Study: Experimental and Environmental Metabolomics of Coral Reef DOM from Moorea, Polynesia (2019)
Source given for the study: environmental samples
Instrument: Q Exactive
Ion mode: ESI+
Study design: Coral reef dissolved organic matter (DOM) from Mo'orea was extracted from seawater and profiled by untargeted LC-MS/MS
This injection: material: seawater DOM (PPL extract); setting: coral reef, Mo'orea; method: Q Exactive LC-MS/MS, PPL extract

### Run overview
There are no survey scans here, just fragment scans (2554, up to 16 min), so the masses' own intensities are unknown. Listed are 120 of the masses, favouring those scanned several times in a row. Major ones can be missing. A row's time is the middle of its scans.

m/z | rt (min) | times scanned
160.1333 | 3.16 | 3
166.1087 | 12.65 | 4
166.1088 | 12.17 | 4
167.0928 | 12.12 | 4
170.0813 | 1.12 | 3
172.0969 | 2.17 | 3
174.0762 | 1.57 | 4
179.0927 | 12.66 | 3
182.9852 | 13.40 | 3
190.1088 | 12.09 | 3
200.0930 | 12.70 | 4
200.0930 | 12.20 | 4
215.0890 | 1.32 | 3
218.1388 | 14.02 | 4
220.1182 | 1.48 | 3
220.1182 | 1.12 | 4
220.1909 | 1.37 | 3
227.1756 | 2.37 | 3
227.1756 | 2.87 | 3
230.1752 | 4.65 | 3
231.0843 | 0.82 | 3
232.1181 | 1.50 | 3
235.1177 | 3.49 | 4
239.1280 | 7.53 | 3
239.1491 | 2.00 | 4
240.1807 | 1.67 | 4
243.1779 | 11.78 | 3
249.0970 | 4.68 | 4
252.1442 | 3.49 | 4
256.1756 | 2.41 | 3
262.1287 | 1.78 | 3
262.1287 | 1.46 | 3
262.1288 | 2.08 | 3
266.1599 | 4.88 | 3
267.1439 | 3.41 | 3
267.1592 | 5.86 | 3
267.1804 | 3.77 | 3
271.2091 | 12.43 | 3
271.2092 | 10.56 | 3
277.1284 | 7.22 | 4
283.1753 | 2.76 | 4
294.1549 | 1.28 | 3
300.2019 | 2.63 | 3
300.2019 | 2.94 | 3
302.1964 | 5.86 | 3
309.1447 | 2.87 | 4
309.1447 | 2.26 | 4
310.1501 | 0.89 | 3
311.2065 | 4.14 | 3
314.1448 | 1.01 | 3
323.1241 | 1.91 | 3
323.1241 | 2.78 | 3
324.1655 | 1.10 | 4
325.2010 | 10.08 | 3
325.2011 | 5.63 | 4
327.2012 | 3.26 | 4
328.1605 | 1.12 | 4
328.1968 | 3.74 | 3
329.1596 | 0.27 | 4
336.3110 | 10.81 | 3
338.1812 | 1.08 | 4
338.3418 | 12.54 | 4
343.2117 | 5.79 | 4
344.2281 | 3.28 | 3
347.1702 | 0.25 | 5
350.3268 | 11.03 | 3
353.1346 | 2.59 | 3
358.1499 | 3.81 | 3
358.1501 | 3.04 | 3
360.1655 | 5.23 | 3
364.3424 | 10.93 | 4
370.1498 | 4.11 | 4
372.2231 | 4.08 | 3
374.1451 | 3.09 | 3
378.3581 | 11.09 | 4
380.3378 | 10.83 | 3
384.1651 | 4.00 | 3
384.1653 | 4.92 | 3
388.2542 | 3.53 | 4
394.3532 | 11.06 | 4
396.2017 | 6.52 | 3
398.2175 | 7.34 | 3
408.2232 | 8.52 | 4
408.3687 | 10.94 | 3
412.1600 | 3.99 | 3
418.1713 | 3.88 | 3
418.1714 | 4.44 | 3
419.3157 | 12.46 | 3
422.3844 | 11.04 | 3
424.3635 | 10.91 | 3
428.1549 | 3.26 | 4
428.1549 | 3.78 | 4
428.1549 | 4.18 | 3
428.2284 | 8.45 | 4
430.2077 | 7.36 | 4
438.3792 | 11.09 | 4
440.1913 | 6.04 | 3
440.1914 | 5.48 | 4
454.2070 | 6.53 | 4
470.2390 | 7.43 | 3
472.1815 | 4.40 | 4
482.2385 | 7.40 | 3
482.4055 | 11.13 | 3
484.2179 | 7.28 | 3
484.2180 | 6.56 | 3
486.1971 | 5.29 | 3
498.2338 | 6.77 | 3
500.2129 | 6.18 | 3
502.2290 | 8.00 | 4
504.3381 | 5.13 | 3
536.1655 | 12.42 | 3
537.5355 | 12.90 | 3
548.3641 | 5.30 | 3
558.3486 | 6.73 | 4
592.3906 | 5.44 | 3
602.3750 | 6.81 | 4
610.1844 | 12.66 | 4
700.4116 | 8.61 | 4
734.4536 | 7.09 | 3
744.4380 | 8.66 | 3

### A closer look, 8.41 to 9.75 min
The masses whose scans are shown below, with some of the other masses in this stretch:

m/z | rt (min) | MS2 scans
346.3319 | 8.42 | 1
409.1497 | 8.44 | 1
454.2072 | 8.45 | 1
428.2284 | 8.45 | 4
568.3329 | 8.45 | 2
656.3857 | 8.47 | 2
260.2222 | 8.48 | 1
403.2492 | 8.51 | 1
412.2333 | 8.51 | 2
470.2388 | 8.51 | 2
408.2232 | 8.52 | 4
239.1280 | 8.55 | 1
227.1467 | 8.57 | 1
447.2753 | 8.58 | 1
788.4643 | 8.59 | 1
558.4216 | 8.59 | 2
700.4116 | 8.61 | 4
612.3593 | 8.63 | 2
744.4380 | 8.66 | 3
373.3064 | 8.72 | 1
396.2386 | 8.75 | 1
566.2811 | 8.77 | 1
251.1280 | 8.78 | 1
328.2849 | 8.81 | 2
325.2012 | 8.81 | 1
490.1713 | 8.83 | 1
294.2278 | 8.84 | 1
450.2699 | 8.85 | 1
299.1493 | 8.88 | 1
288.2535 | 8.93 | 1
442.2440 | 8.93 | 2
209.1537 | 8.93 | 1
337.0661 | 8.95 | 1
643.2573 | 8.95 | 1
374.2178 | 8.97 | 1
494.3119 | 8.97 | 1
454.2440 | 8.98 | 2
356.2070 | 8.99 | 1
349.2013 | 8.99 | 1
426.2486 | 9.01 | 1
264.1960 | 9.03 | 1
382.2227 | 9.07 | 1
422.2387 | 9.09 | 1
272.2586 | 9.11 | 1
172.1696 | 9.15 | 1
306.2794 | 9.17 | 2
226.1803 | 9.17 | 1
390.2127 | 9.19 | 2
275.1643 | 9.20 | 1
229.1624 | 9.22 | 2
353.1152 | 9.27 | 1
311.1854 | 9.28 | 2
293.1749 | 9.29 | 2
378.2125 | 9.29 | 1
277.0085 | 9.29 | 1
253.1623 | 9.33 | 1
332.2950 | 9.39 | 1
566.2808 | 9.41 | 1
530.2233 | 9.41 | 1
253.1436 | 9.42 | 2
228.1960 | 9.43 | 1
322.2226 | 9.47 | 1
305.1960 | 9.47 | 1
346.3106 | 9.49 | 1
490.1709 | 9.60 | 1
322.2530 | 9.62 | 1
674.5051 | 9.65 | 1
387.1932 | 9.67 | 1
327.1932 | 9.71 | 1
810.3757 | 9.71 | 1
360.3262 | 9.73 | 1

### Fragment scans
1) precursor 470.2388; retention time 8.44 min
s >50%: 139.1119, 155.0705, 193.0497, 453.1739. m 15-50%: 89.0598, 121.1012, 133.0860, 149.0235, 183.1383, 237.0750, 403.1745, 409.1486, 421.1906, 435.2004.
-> Ion C23H36NO9+, likely [M+NH4]+ of C23H32O9; structure open.
Peak formulas, by exact mass: 89.0598 C4H9O2+ | 121.1012 C9H13+ | 133.0860 C6H13O3+ | 139.1119 C9H15O+ | 149.0235 C8H5O3+ | 155.0705 C8H11O3+ | 183.1383 C11H19O2+ | 193.0497 C10H9O4+ | 403.1745 C22H27O7+ | 435.2004 C23H31O8+

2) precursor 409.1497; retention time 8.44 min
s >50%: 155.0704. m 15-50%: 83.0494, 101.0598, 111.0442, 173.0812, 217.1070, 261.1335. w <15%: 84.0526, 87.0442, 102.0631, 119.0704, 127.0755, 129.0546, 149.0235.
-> Ion C20H25O9+, likely [M+H]+ of C20H24O9; structure open.
Candidates for C20H24O9 [M+H]+, with the chance of each: 47% O=C1CCCCC(=O)OCCOC(=O)c2ccccc2C(=O)OCCOCCO1 | 5% O=C1CCCCC(=O)OCCOC(=O)c2cccc(c2)C(=O)OCCOCCO1 | 48% not listed
Peak formulas, by exact mass: 83.0494 C5H7O+ | 87.0442 C4H7O2+ | 101.0598 C5H9O2+ | 111.0442 C6H7O2+ | 119.0704 C5H11O3+ | 127.0755 C7H11O2+ | 129.0546 C6H9O3+ | 149.0235 C8H5O3+ | 155.0704 C8H11O3+ | 173.0812 C8H13O4+ | 217.1070 C10H17O5+ | 261.1335 C12H21O6+

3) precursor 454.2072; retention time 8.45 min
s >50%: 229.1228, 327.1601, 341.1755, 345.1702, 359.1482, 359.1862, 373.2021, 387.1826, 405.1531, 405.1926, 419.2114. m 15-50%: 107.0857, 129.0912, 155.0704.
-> Ion C22H32NO9+, likely [M+NH4]+ of C22H28O9; structure open.
Peak formulas, by exact mass: 107.0857 C8H11+ | 129.0912 C7H13O2+ | 155.0704 C8H11O3+ | 229.1228 C15H17O2+ | 327.1601 C20H23O4+ | 341.1755 C21H25O4+ | 345.1702 C20H25O5+ | 359.1482 C20H23O6+ | 359.1862 C21H27O5+

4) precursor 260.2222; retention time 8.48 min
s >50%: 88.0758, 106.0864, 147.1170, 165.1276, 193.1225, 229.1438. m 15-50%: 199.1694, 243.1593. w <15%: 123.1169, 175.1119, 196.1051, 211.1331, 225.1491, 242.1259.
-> Ion C14H30NO3+, likely [M+H]+ of C14H29NO3; structure open. Class: Fatty Acyls.
Candidates for C14H29NO3 [M+H]+, with the chance of each: 41% N,N-bis(2-hydroxyethyl)decanamide, CCCCCCCCCC(=O)N(CCO)CCO | 59% not listed
Peak formulas, by exact mass: 88.0758 C4H10NO+ | 106.0864 C4H12NO2+ | 123.1169 C9H15+ | 147.1170 C11H15+ | 165.1276 C11H17O+ | 199.1694 C12H23O2+

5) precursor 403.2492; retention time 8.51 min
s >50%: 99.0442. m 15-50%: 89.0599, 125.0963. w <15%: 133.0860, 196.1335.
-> Fragments with one fitting formula: 133.0860 C6H13O3+, 125.0963 C8H13O+, 99.0442 C5H7O2+, 89.0599 C4H9O2+. Ranked ion formulas (unconfirmed): C24H35O5+, score 0.20. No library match.

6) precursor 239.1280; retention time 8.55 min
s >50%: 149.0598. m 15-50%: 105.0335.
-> Tentatively 2-(2-ethoxyethoxy)ethyl benzoate, CCOCCOCCOC(=O)c1ccccc1 (C13H18O4, [M+H]+).
Candidates for C13H18O4 [M+H]+, with the chance of each: 55% 2-(2-ethoxyethoxy)ethyl benzoate, CCOCCOCCOC(=O)c1ccccc1 | 45% not listed
Peak formulas, by exact mass: 105.0335 C7H5O+ | 149.0598 C9H9O2+

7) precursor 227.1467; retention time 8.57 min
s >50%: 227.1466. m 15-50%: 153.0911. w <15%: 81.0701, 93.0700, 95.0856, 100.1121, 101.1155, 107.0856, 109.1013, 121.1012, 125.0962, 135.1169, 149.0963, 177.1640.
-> Ion C13H23OS+, likely [M+H]+ of C13H22OS; structure open. This scan alone may not settle the call.
Peak formulas, by exact mass: 81.0701 C6H9+ | 93.0700 C7H9+ | 95.0856 C7H11+ | 107.0856 C8H11+ | 109.1013 C8H13+ | 121.1012 C9H13+ | 125.0962 C8H13O+ | 135.1169 C10H15+ | 149.0963 C10H13O+ | 177.1640 C13H21+ | 227.1466 C13H23OS+ precursor

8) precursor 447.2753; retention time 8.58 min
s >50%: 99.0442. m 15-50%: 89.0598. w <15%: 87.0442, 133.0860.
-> Ranked ion formulas (unconfirmed): C26H39O6+, score 0.52. Under C26H39O6+: assigned product ions: 99.0442 C5H7O2+, 87.0442 C4H7O2+. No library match.

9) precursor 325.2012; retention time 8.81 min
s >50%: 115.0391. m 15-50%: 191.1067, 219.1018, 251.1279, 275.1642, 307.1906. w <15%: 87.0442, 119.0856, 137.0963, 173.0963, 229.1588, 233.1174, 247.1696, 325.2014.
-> The ion is C18H29O5+.
Peak formulas, by exact mass: 87.0442 C4H7O2+ | 115.0391 C5H7O3+ | 119.0856 C9H11+ | 137.0963 C9H13O+ | 173.0963 C12H13O+ | 191.1067 C12H15O2+ | 229.1588 C16H21O+ | 247.1696 C16H23O2+ | 251.1279 C14H19O4+ | 275.1642 C17H23O3+ | 307.1906 C18H27O4+ | 325.2014 C18H29O5+ precursor

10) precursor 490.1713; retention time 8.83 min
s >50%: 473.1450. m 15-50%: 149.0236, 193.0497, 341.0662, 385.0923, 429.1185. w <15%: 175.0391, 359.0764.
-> Ion C24H28NO10+, likely [M+NH4]+ of C24H24O10; structure open.
Candidates for C24H24O10 [M+NH4]+, with the chance of each: 22% O=C1OCCOCCOC(=O)c2ccc(cc2)C(=O)OCCOCCOC(=O)c2ccc1cc2 | 13% O=C1OCCOCCOC(=O)c2cccc(c2)C(=O)OCCOCCOC(=O)c2cccc1c2 | 5% O=C1OCCOCCOC(=O)c2ccccc2C(=O)OCCOCCOC(=O)c2ccccc21 | 60% not listed
Peak formulas, by exact mass: 149.0236 C8H5O3+ | 175.0391 C10H7O3+ | 193.0497 C10H9O4+ | 341.0662 C18H13O7+ | 359.0764 C18H15O8+ | 385.0923 C20H17O8+ | 429.1185 C22H21O9+ | 473.1450 C24H25O10+

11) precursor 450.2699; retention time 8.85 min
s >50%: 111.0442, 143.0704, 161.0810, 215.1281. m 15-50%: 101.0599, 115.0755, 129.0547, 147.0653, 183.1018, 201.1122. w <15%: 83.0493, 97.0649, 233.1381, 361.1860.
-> Ion C21H40NO9+, likely [M+NH4]+ of C21H36O9; structure open.
Peak formulas, by exact mass: 83.0493 C5H7O+ | 97.0649 C6H9O+ | 101.0599 C5H9O2+ | 111.0442 C6H7O2+ | 115.0755 C6H11O2+ | 129.0547 C6H9O3+ | 143.0704 C7H11O3+ | 147.0653 C6H11O4+ | 161.0810 C7H13O4+ | 183.1018 C10H15O3+ | 201.1122 C10H17O4+ | 215.1281 C11H19O4+ | 233.1381 C11H21O5+ | 361.1860 C17H29O8+

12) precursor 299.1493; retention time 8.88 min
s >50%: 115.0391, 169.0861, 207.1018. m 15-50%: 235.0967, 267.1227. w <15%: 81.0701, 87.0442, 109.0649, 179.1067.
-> Ion C15H23O6+, likely [M+H]+ of C15H22O6; structure open.
Peak formulas, by exact mass: 81.0701 C6H9+ | 87.0442 C4H7O2+ | 109.0649 C7H9O+ | 115.0391 C5H7O3+ | 169.0861 C9H13O3+ | 179.1067 C11H15O2+ | 207.1018 C12H15O3+ | 235.0967 C13H15O4+ | 267.1227 C14H19O5+

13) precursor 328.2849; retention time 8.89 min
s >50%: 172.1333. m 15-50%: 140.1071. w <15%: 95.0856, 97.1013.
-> The ion is C19H38NO3+.
Peak formulas, by exact mass: 95.0856 C7H11+ | 97.1013 C7H13+ | 140.1071 C8H14NO+ | 172.1333 C9H18NO2+

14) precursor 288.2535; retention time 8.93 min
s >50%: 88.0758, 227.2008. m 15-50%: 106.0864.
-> [M+H]+ of Lauryl diethanolamide (C16H33NO3); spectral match. CCCCCCCCCCCC(=O)N(CCO)CCO The spectrum does not place double bonds or branches.
Peak formulas, by exact mass: 88.0758 C4H10NO+ | 106.0864 C4H12NO2+ | 227.2008 C14H27O2+

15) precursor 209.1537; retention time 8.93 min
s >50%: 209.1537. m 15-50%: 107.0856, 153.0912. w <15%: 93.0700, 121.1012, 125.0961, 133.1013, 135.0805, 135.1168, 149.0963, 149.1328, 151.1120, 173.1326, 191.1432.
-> The ion is C13H21O2+.
Peak formulas, by exact mass: 93.0700 C7H9+ | 107.0856 C8H11+ | 121.1012 C9H13+ | 125.0961 C8H13O+ | 133.1013 C10H13+ | 135.0805 C9H11O+ | 135.1168 C10H15+ | 149.0963 C10H13O+ | 149.1328 C11H17+ | 151.1120 C10H15O+ | 153.0912 C9H13O2+ | 173.1326 C13H17+ | 191.1432 C13H19O+ | 209.1537 C13H21O2+ precursor

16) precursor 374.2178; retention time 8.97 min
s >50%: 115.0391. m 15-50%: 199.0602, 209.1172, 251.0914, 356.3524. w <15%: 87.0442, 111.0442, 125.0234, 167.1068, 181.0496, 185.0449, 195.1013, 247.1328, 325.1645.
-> Tentative composition C18H32NO7+. This ion alone may not settle the call.
Peak formulas, by exact mass: 87.0442 C4H7O2+ | 111.0442 C6H7O2+ | 115.0391 C5H7O3+ | 125.0234 C6H5O3+ | 167.1068 C10H15O2+ | 181.0496 C9H9O4+ | 185.0449 C8H9O5+ | 195.1013 C11H15O3+ | 199.0602 C9H11O5+ | 209.1172 C12H17O3+ | 247.1328 C15H19O3+ | 325.1645 C17H25O6+

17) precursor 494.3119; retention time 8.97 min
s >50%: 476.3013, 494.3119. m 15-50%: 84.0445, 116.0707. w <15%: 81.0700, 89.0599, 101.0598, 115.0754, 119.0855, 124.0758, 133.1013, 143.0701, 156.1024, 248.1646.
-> The ion is C27H44NO7+.
Peak formulas, by exact mass: 81.0700 C6H9+ | 84.0445 C4H6NO+ | 101.0598 C5H9O2+ | 115.0754 C6H11O2+ | 116.0707 C5H10NO2+ | 119.0855 C9H11+ | 124.0758 C7H10NO+ | 133.1013 C10H13+ | 143.0701 C7H11O3+ | 156.1024 C8H14NO2+ | 248.1646 C15H22NO2+ | 476.3013 C27H42NO6+ | 494.3119 C27H44NO7+ precursor

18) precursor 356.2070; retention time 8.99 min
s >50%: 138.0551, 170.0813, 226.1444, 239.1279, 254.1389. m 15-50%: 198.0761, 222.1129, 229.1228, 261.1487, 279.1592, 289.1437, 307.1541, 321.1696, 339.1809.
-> The ion is C18H30NO6+.
Peak formulas, by exact mass: 170.0813 C8H12NO3+ | 198.0761 C9H12NO4+ | 222.1129 C12H16NO3+ | 226.1444 C12H20NO3+ | 229.1228 C15H17O2+ | 239.1279 C13H19O4+ | 254.1389 C13H20NO4+ | 261.1487 C16H21O3+ | 279.1592 C16H23O4+ | 289.1437 C17H21O4+ | 307.1541 C17H23O5+ | 321.1696 C18H25O5+ | 339.1809 C18H27O6+

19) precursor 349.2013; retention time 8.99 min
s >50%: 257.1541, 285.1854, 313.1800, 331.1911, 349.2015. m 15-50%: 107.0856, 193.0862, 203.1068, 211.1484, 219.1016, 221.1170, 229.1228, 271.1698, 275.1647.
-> The ion is C20H29O5+.
Peak formulas, by exact mass: 107.0856 C8H11+ | 193.0862 C11H13O3+ | 203.1068 C13H15O2+ | 211.1484 C16H19+ | 219.1016 C13H15O3+ | 221.1170 C13H17O3+ | 229.1228 C15H17O2+ | 257.1541 C17H21O2+ | 271.1698 C18H23O2+ | 275.1647 C17H23O3+ | 285.1854 C19H25O2+ | 313.1800 C20H25O3+ | 331.1911 C20H27O4+ | 349.2015 C20H29O5+ precursor

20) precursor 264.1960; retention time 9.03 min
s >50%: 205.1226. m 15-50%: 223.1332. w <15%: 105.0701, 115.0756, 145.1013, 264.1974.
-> The ion is C16H26NO2+.
Peak formulas, by exact mass: 105.0701 C8H9+ | 115.0756 C6H11O2+ | 145.1013 C11H13+ | 205.1226 C13H17O2+ | 264.1974 C16H26NO2+ precursor

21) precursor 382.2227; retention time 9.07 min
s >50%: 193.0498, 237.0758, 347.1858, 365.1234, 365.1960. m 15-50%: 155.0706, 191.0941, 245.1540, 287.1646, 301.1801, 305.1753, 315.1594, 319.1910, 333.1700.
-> The ion is C20H32NO6+.
Peak formulas, by exact mass: 155.0706 C8H11O3+ | 191.0941 C11H13NO2+• | 193.0498 C10H9O4+ | 237.0758 C12H13O5+ | 245.1540 C16H21O2+ | 287.1646 C18H23O3+ | 301.1801 C19H25O3+ | 305.1753 C18H25O4+ | 315.1594 C19H23O4+ | 319.1910 C19H27O4+ | 333.1700 C19H25O5+ | 347.1858 C20H27O5+ | 365.1960 C20H29O6+

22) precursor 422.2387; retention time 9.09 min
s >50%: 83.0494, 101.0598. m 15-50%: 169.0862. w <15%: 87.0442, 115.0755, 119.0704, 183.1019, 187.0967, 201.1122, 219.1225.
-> Ion C19H36NO9+, likely [M+NH4]+ of C19H32O9; structure open.
Peak formulas, by exact mass: 83.0494 C5H7O+ | 87.0442 C4H7O2+ | 101.0598 C5H9O2+ | 115.0755 C6H11O2+ | 119.0704 C5H11O3+ | 169.0862 C9H13O3+ | 183.1019 C10H15O3+ | 187.0967 C9H15O4+ | 201.1122 C10H17O4+ | 219.1225 C10H19O5+

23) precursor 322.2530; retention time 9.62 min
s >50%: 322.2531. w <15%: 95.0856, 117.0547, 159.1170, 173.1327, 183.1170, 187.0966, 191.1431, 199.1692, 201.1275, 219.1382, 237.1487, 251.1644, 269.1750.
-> Fragments with one fitting formula: 173.1327 C13H17+, 159.1170 C12H15+, 117.0547 C5H9O3+, 95.0856 C7H11+. No confident formula. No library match.

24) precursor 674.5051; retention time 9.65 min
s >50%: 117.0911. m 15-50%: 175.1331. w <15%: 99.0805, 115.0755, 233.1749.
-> [M+NH4]+ of C33H68O12, probably PPG (11), CC(O)COC(C)COC(C)COC(C)COC(C)COC(C)COC(C)COC(C)COC(C)COC(C)COC(C)CO.
Candidates for C33H68O12 [M+NH4]+, with the chance of each: 71% PPG (11), CC(O)COC(C)COC(C)COC(C)COC(C)COC(C)COC(C)COC(C)COC(C)COC(C)COC(C)CO | 29% not listed
Peak formulas, by exact mass: 99.0805 C6H11O+ | 115.0755 C6H11O2+ | 117.0911 C6H13O2+ | 175.1331 C9H19O3+ | 233.1749 C12H25O4+

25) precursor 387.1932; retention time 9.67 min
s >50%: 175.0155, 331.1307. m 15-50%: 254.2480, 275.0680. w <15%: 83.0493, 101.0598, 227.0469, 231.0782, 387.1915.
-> Ion C21H27N2O5+, likely [M+H]+ of C21H26N2O5; structure open.

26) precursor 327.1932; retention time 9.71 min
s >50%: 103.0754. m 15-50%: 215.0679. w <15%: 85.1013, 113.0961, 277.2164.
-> Tentative composition C14H32O6P+.
Peak formulas, by exact mass: 85.1013 C6H13+ | 103.0754 C5H11O2+ | 113.0961 C7H13O+ | 215.0679 C6H16O6P+

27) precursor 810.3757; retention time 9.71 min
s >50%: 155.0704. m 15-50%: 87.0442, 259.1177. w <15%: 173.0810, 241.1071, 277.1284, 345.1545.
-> [M+NH4]+ of C36H56O19, probably CC(O)CC(=O)OC(C)CC(=O)OC(C)CC(=O)OC(C)CC(=O)OC(C)CC(=O)OC(C)CC(=O)OC(C)CC(=O)OC(C)CC(=O)OC(C)CC(=O)O.
Candidates for C36H56O19 [M+NH4]+, with the chance of each: 75% CC(O)CC(=O)OC(C)CC(=O)OC(C)CC(=O)OC(C)CC(=O)OC(C)CC(=O)OC(C)CC(=O)OC(C)CC(=O)OC(C)CC(=O)OC(C)CC(=O)O | 25% not listed
Peak formulas, by exact mass: 87.0442 C4H7O2+ | 155.0704 C8H11O3+ | 173.0810 C8H13O4+ | 241.1071 C12H17O5+ | 259.1177 C12H19O6+ | 277.1284 C12H21O7+ | 345.1545 C16H25O8+

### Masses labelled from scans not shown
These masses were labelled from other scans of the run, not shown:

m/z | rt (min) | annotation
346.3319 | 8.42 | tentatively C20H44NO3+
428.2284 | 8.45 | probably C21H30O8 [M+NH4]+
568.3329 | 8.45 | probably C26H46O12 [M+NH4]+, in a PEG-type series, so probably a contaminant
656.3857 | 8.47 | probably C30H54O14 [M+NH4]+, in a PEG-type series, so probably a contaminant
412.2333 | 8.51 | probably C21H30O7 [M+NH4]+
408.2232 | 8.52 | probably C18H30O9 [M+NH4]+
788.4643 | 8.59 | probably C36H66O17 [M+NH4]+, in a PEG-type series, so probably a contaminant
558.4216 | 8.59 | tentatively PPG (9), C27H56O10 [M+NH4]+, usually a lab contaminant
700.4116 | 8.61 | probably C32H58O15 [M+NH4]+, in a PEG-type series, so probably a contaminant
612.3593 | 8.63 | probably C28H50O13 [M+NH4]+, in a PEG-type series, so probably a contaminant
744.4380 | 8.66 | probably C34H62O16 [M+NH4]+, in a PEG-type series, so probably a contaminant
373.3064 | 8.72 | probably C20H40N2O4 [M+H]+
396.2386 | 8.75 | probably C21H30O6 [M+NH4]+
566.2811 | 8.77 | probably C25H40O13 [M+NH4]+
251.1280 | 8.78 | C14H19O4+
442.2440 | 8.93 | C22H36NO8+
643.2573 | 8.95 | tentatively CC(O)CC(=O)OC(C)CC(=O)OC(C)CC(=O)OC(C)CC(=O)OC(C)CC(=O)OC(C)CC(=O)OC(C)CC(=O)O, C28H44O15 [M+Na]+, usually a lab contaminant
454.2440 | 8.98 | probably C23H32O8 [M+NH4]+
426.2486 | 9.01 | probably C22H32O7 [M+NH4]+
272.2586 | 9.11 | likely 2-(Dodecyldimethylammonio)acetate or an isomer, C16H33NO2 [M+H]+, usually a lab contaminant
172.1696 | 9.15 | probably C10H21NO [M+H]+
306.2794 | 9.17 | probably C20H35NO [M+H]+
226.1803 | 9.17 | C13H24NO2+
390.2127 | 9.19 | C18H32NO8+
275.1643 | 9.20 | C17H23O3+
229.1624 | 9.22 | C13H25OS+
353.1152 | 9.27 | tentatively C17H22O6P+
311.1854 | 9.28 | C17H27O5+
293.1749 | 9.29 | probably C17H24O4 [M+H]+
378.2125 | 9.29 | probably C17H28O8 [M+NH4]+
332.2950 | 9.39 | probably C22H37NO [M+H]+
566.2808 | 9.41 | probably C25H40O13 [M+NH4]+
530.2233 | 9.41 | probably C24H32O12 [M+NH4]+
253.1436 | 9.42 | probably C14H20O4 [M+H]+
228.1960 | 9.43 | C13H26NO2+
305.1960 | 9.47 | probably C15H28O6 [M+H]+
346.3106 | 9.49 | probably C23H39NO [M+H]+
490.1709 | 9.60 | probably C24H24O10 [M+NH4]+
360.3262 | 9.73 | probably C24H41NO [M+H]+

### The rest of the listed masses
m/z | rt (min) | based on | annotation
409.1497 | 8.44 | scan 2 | probably C20H24O9 [M+H]+
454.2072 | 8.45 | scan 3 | probably C22H28O9 [M+NH4]+
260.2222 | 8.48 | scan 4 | probably C14H29NO3 [M+H]+
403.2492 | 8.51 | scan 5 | unassigned
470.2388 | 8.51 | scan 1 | probably C23H32O9 [M+NH4]+
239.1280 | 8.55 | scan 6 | tentatively 2-(2-ethoxyethoxy)ethyl benzoate, C13H18O4 [M+H]+, usually a lab contaminant
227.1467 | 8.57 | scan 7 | probably C13H22OS [M+H]+
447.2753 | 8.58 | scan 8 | unassigned
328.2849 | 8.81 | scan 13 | C19H38NO3+
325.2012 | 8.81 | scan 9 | C18H29O5+
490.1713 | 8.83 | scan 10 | probably C24H24O10 [M+NH4]+
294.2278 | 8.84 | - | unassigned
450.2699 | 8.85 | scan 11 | probably C21H36O9 [M+NH4]+
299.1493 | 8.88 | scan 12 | probably C15H22O6 [M+H]+
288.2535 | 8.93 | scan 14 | putatively Lauryl diethanolamide or an isomer, C16H33NO3 [M+H]+, usually a lab contaminant
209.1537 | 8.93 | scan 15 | C13H21O2+
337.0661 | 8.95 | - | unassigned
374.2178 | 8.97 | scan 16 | tentatively C18H32NO7+
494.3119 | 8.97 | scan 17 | C27H44NO7+
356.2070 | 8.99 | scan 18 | C18H30NO6+
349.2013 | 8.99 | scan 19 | C20H29O5+
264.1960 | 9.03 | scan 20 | C16H26NO2+
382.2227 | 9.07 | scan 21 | C20H32NO6+
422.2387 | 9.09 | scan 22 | probably C19H32O9 [M+NH4]+
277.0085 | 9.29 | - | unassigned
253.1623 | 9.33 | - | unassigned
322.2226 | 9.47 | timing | probably [M+NH4]+ of the molecule that gives 305.1960 (C15H28O6)
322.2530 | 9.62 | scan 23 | unassigned
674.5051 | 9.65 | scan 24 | likely PPG (11), C33H68O12 [M+NH4]+, usually a lab contaminant
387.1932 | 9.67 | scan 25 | probably C21H26N2O5 [M+H]+
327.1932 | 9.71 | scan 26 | tentatively C14H32O6P+
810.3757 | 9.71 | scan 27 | likely CC(O)CC(=O)OC(C)CC(=O)OC(C)CC(=O)OC(C)CC(=O)OC(C)CC(=O)OC(C)CC(=O)OC(C)CC(=O)OC(C)CC(=O)OC(C)CC(=O)O, C36H56O19 [M+NH4]+, usually a lab contaminant

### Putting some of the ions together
- At 9.47 min, 2 masses probably come from one molecule, C15H28O6: 305.1960 [M+H]+ and 322.2226 [M+NH4]+.